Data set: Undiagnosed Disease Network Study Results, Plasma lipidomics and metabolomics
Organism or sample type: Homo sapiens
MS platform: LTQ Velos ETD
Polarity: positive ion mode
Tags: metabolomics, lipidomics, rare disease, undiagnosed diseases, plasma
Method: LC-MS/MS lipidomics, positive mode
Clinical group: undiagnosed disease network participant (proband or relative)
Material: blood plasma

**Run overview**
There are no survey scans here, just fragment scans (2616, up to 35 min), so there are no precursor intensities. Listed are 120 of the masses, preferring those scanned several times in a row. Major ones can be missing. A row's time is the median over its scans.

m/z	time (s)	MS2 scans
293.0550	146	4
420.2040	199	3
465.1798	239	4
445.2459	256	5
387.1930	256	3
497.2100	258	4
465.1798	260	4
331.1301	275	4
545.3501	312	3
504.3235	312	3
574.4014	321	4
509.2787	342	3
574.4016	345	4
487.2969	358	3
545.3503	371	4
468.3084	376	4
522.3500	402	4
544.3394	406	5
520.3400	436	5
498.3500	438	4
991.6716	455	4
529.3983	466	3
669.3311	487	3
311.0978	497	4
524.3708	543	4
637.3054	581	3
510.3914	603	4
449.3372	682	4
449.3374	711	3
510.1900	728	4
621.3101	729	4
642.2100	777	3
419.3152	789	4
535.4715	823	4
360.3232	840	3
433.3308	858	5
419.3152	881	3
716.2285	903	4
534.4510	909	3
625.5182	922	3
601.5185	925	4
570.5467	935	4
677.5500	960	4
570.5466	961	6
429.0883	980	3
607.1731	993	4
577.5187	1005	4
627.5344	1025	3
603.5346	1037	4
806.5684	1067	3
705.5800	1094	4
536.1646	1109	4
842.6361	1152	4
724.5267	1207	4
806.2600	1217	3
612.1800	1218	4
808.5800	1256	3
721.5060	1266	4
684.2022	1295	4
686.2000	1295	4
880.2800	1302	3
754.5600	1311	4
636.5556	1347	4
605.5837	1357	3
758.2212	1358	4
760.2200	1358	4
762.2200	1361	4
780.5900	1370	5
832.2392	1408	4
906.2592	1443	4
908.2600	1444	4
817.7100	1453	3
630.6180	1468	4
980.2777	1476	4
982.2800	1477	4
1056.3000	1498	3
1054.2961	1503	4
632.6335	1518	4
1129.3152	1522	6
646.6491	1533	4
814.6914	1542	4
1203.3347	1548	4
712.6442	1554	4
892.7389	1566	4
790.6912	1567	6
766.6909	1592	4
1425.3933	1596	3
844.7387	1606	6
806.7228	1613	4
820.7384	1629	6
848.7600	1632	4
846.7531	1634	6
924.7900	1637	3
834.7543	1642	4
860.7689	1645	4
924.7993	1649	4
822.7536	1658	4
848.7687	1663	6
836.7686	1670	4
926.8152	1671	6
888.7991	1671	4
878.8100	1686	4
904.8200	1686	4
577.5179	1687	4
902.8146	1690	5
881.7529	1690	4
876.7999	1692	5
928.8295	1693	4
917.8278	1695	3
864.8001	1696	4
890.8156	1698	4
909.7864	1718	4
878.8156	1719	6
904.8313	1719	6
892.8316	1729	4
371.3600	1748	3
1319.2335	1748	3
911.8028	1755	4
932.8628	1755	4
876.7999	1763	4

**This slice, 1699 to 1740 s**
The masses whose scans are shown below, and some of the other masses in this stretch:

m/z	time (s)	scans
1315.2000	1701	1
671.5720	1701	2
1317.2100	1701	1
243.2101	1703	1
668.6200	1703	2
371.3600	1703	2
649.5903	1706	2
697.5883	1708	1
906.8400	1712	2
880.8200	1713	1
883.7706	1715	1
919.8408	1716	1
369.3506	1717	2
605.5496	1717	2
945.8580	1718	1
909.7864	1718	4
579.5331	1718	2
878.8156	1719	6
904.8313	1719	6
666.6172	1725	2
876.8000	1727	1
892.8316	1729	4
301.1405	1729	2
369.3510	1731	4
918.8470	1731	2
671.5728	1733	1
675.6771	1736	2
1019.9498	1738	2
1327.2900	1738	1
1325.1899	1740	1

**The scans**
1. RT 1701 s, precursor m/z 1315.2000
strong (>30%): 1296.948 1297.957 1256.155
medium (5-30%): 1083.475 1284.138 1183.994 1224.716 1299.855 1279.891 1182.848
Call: Tentative composition C90H156NO4+. Another ion of the same compound would help confirm this. Much of the strong signal is not assigned to this ion.

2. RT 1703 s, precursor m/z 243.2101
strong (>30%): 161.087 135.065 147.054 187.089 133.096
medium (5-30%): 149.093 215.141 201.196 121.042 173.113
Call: The ion is C18H27+. A better scan would help confirm this. Much of the strong signal is not assigned to this ion.

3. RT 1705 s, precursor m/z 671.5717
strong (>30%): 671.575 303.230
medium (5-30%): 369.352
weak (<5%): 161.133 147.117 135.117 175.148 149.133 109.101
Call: Tentatively the lipid CE 18:2 (C45H76O2, [M+Na]+).
Peak formulas, by exact mass:
- 671.575 C45H76NaO2+ precursor
- 369.352 C27H45+
- 303.230 C18H32NaO2+
- 161.133 C12H17+
- 147.117 C11H15+

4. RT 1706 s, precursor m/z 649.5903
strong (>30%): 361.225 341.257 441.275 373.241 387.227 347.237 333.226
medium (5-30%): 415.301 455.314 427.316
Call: Tentative composition C45H77O2+. A better scan would help confirm this. Much of the strong signal is not assigned to this ion.

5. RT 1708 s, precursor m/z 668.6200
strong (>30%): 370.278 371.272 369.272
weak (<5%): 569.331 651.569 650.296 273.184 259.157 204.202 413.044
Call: Tentative composition C41H82NO5+. A better scan would help confirm this. Much of the strong signal is not assigned to this ion.

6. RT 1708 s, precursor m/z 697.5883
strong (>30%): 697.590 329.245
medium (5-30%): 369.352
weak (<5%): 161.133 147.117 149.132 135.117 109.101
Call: Ion C47H78NaO2+, likely [M+Na]+ of C47H78O2; structure open. Class: Steroids and steroid derivatives.
Peak formulas, by exact mass:
- 697.590 C47H78NaO2+ precursor
- 369.352 C27H45+
- 329.245 C20H34NaO2+

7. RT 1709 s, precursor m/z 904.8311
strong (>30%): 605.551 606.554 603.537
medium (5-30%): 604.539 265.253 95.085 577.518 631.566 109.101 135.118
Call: [M+NH4]+ of TG 54:2, C57H106O6 (rule-based lipid annotation). Sum composition; the individual chains are not resolved.
Peak formulas, by exact mass:
- 631.566 C41H75O4+
- 605.551 C39H73O4+
- 603.537 C39H71O4+
- 577.518 C37H69O4+
- 265.253 C18H33O+
- 135.118 C10H15+
- 109.101 C8H13+
- 95.085 C7H11+

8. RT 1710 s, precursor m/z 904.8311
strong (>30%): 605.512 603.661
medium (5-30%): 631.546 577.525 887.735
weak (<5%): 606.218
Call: Tentative composition C57H110NO6+. A better scan would help confirm this.

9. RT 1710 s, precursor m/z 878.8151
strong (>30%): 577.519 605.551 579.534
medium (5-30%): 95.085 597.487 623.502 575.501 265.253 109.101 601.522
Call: Lipid: TG 52:1 (C55H104O6, [M+NH4]+).
Peak formulas, by exact mass:
- 605.551 C39H73O4+
- 579.534 C37H71O4+
- 577.519 C37H69O4+
- 265.253 C18H33O+
- 109.101 C8H13+
- 95.085 C7H11+

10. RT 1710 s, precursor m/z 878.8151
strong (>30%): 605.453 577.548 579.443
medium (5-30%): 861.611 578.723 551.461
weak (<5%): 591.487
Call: Tentative composition C55H108NO6+. A better scan would help confirm this. Much of the strong signal is not assigned to this ion.

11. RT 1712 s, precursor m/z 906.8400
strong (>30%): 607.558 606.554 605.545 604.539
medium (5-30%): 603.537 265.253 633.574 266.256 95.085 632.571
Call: The ion is C57H110NO6+. What was isolated is the M+2 isotope of that ion.

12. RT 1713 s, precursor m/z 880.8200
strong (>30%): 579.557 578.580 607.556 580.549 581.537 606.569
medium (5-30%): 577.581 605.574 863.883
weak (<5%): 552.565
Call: Tentative composition C55H108NO6+. What was isolated is the M+2 isotope of that ion.

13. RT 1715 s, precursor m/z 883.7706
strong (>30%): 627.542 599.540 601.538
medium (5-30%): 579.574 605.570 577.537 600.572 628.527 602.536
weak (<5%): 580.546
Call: Comes out with scan 9, and the two masses fit one molecule, C55H104O6, as [M+NH4]+ there and [M+Na]+ here. The ion is then C55H104NaO6+.
Peak formulas, by exact mass:
- 601.538 C36H73O6+

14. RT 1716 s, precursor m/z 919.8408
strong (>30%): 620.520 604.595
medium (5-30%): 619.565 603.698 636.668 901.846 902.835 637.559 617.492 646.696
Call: Tentative composition C57H111N2O6+. Another ion of the same compound would help confirm this.

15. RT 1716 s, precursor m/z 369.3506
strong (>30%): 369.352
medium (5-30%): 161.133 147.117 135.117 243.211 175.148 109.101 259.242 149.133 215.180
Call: The ion is C27H45+. Class: Steroids and steroid derivatives.
Peak formulas, by exact mass:
- 369.352 C27H45+ precursor
- 259.242 C19H31+ loss of C8H14
- 243.211 C18H27+ loss of C9H18
- 215.180 C16H23+ loss of C11H22
- 175.148 C13H19+ loss of C14H26
- 161.133 C12H17+
- 149.133 C11H17+
- 147.117 C11H15+
- 135.117 C10H15+
- 109.101 C8H13+

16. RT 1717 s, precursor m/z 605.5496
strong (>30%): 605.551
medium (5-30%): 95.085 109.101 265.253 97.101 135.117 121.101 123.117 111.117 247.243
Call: The ion is C39H73O4+. Class: Glycerolipids.
Peak formulas, by exact mass:
- 605.551 C39H73O4+ precursor
- 265.253 C18H33O+
- 247.243 C18H31+
- 135.117 C10H15+
- 123.117 C9H15+
- 121.101 C9H13+
- 111.117 C8H15+
- 109.101 C8H13+
- 97.101 C7H13+
- 95.085 C7H11+

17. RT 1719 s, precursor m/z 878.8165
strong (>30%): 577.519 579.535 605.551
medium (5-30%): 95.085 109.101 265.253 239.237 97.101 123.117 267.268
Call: [M+NH4]+ of TG 52:1, C55H104O6 (rule-based lipid annotation). Only the total of carbons and double bonds is known.
Peak formulas, by exact mass:
- 605.551 C39H73O4+
- 579.535 C37H71O4+
- 577.519 C37H69O4+
- 267.268 C18H35O+
- 265.253 C18H33O+
- 239.237 C16H31O+
- 123.117 C9H15+
- 109.101 C8H13+
- 97.101 C7H13+
- 95.085 C7H11+

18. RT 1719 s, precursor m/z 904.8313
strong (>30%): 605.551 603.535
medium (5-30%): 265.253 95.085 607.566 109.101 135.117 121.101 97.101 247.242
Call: Lipid: TG 54:2 (C57H106O6, [M+NH4]+).
Peak formulas, by exact mass:
- 607.566 C39H75O4+
- 605.551 C39H73O4+
- 603.535 C39H71O4+
- 265.253 C18H33O+
- 247.242 C18H31+
- 135.117 C10H15+
- 121.101 C9H13+
- 109.101 C8H13+
- 97.101 C7H13+
- 95.085 C7H11+

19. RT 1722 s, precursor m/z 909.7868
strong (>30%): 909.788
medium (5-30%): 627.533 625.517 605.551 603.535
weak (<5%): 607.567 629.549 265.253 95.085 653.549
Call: This mass peaks at the same time as that of scan 7, and together they fit one molecule, C57H106O6, as [M+NH4]+ there and [M+Na]+ here. So this ion is probably C57H106NaO6+.
Peak formulas, by exact mass:
- 909.788 C57H106NaO6+ precursor
- 653.549 C41H74NaO4+
- 625.517 C39H70NaO4+
- 607.567 C39H75O4+
- 605.551 C39H73O4+
- 603.535 C39H71O4+
- 265.253 C18H33O+
- 95.085 C7H11+

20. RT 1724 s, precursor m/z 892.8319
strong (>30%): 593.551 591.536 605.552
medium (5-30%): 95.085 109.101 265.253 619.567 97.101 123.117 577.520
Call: Lipid: TG 53:1 (C56H106O6, [M+NH4]+).
Peak formulas, by exact mass:
- 619.567 C40H75O4+
- 605.552 C39H73O4+
- 593.551 C38H73O4+
- 591.536 C38H71O4+
- 577.520 C37H69O4+
- 265.253 C18H33O+
- 123.117 C9H15+
- 109.101 C8H13+
- 97.101 C7H13+
- 95.085 C7H11+

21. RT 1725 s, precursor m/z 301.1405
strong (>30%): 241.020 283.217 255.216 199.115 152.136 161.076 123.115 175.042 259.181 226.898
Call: Tentative composition C16H22NaO4+.

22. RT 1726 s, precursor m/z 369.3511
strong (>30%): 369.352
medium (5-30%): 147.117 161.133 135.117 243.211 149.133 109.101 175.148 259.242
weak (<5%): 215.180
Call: The ion is C27H45+. Class: Steroids and steroid derivatives.
Peak formulas, by exact mass:
- 369.352 C27H45+ precursor
- 259.242 C19H31+ loss of C8H14
- 243.211 C18H27+ loss of C9H18
- 215.180 C16H23+ loss of C11H22
- 175.148 C13H19+ loss of C14H26
- 161.133 C12H17+
- 149.133 C11H17+
- 147.117 C11H15+
- 135.117 C10H15+
- 109.101 C8H13+

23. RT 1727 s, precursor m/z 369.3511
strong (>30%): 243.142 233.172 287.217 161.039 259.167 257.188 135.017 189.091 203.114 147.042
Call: The ion is C27H45+. A better scan would help confirm this. Much of the strong signal is not assigned to this ion.

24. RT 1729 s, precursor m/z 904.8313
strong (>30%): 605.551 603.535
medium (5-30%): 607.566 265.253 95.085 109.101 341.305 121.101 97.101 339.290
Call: triacylglycerol; TG 54:2; C57H106O6; [M+NH4]+. Only the total of carbons and double bonds is known.
Peak formulas, by exact mass:
- 607.566 C39H75O4+
- 605.551 C39H73O4+
- 603.535 C39H71O4+
- 341.305 C21H41O3+
- 339.290 C21H39O3+
- 265.253 C18H33O+
- 121.101 C9H13+
- 109.101 C8H13+
- 97.101 C7H13+
- 95.085 C7H11+

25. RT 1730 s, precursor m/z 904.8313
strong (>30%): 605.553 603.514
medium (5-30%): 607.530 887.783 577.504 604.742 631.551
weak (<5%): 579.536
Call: Ion C57H110NO6+, likely [M+NH4]+ of C57H106O6; structure open. Class: Glycerolipids.
Peak formulas, by exact mass:
- 607.530 C38H71O5+
- 605.553 C39H73O4+

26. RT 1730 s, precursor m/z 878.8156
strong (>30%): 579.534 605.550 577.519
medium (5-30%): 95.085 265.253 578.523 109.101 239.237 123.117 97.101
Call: Level 3: TG 52:1 | C55H104O6 | [M+NH4]+.
Peak formulas, by exact mass:
- 605.550 C39H73O4+
- 579.534 C37H71O4+
- 577.519 C37H69O4+
- 265.253 C18H33O+
- 239.237 C16H31O+
- 123.117 C9H15+
- 109.101 C8H13+
- 97.101 C7H13+
- 95.085 C7H11+

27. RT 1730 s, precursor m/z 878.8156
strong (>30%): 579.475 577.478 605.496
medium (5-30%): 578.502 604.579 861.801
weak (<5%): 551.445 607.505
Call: The ion is C55H108NO6+. A better scan would help confirm this. Much of the strong signal is not assigned to this ion.

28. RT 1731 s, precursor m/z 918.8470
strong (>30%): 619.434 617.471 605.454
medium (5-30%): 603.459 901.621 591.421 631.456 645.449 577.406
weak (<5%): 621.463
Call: Tentative composition C58H112NO6+. Much of the strong signal is not assigned to this ion.

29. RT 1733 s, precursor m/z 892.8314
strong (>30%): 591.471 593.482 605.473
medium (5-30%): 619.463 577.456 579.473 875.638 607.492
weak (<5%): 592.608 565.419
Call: Tentative composition C56H110NO6+. A better scan would help confirm this. Much of the strong signal is not assigned to this ion.

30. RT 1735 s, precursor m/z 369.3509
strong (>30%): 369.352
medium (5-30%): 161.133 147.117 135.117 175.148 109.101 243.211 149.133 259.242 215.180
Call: The ion is C27H45+. Class: Steroids and steroid derivatives.
Peak formulas, by exact mass:
- 369.352 C27H45+ precursor
- 259.242 C19H31+ loss of C8H14
- 243.211 C18H27+ loss of C9H18
- 215.180 C16H23+ loss of C11H22
- 175.148 C13H19+ loss of C14H26
- 161.133 C12H17+
- 149.133 C11H17+
- 147.117 C11H15+
- 135.117 C10H15+
- 109.101 C8H13+

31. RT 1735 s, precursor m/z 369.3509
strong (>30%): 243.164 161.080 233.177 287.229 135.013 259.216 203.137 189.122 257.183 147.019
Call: The ion is C27H45+. A better scan would help confirm this. Much of the strong signal is not assigned to this ion.

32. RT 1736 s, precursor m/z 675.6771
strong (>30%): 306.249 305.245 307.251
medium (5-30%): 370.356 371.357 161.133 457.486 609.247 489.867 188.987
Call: By mass alone: 161.133 C12H17+.

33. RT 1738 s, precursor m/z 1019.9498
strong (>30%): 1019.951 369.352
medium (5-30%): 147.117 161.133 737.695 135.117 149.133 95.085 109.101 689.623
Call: Ion C72H123O2+, likely [M+H]+ of C72H122O2; structure open. A better scan would help confirm this.
Peak formulas, by exact mass:
- 1019.951 C72H123O2+ precursor
- 737.695 C54H89+
- 689.623 C48H81O2+
- 369.352 C27H45+
- 161.133 C12H17+
- 149.133 C11H17+
- 147.117 C11H15+
- 135.117 C10H15+
- 109.101 C8H13+
- 95.085 C7H11+
Structure candidates for C72H122O2 [M+H]+, most likely first:
- CC(C)CCCC(C)C1CCC2C3CC=C4CC(CCCCCCCCC=CCCCCCCCC(=O)OC5CCC6(C)C(=CCC7C6CCC6(C)C(C(C)CCCC(C)C)CCC76)C5)CCC4(C)C3CCC12C 0.25
- not listed 0.75

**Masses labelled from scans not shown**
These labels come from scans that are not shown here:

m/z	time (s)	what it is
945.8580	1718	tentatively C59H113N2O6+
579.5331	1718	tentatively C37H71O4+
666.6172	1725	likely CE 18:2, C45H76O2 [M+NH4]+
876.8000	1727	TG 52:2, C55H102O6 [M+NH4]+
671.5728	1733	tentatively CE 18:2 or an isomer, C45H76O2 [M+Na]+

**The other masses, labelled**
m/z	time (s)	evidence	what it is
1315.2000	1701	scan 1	tentatively C90H156NO4+ (the spectrum may be mixed)
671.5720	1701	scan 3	tentatively CE 18:2, C45H76O2 [M+Na]+
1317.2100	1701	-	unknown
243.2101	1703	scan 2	probably C18H27+ (the spectrum may be mixed)
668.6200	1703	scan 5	tentatively C41H82NO5+ (the spectrum may be mixed)
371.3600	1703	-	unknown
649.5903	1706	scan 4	tentatively C45H77O2+ (the spectrum may be mixed)
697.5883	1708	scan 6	probably C47H78O2 [M+Na]+
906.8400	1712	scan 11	perhaps an isotope peak of C57H110NO6+
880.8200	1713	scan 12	perhaps an isotope peak of C55H108NO6+
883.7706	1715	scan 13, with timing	probably [M+Na]+ of the molecule that gives 878.8156 (TG 52:1)
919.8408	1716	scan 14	tentatively C57H111N2O6+
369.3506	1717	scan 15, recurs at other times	C27H45+ (perhaps background, or a peak's tail)
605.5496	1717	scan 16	C39H73O4+
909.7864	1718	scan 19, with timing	probably [M+Na]+ of the molecule that gives 904.8313 (TG 54:2)
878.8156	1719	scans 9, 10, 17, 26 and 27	TG 52:1, C55H104O6 [M+NH4]+
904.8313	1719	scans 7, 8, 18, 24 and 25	TG 54:2, C57H106O6 [M+NH4]+
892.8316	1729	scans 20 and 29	TG 53:1, C56H106O6 [M+NH4]+
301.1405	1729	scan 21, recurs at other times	tentatively C16H22NaO4+ (perhaps background, or a peak's tail)
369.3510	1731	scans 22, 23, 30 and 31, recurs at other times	C27H45+ (perhaps background, or a peak's tail)
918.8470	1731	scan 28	tentatively C58H112NO6+ (the spectrum may be mixed)
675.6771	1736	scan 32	unknown
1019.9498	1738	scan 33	probably C72H122O2 [M+H]+
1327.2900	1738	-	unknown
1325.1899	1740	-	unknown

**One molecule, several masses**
- At 1719 s, 2 masses probably come from one molecule, TG 52:1 (C55H104O6): 878.8156 [M+NH4]+ and 883.7706 [M+Na]+.
- At 1719 s, 2 masses probably come from one molecule, TG 54:2 (C57H106O6): 904.8313 [M+NH4]+ and 909.7864 [M+Na]+.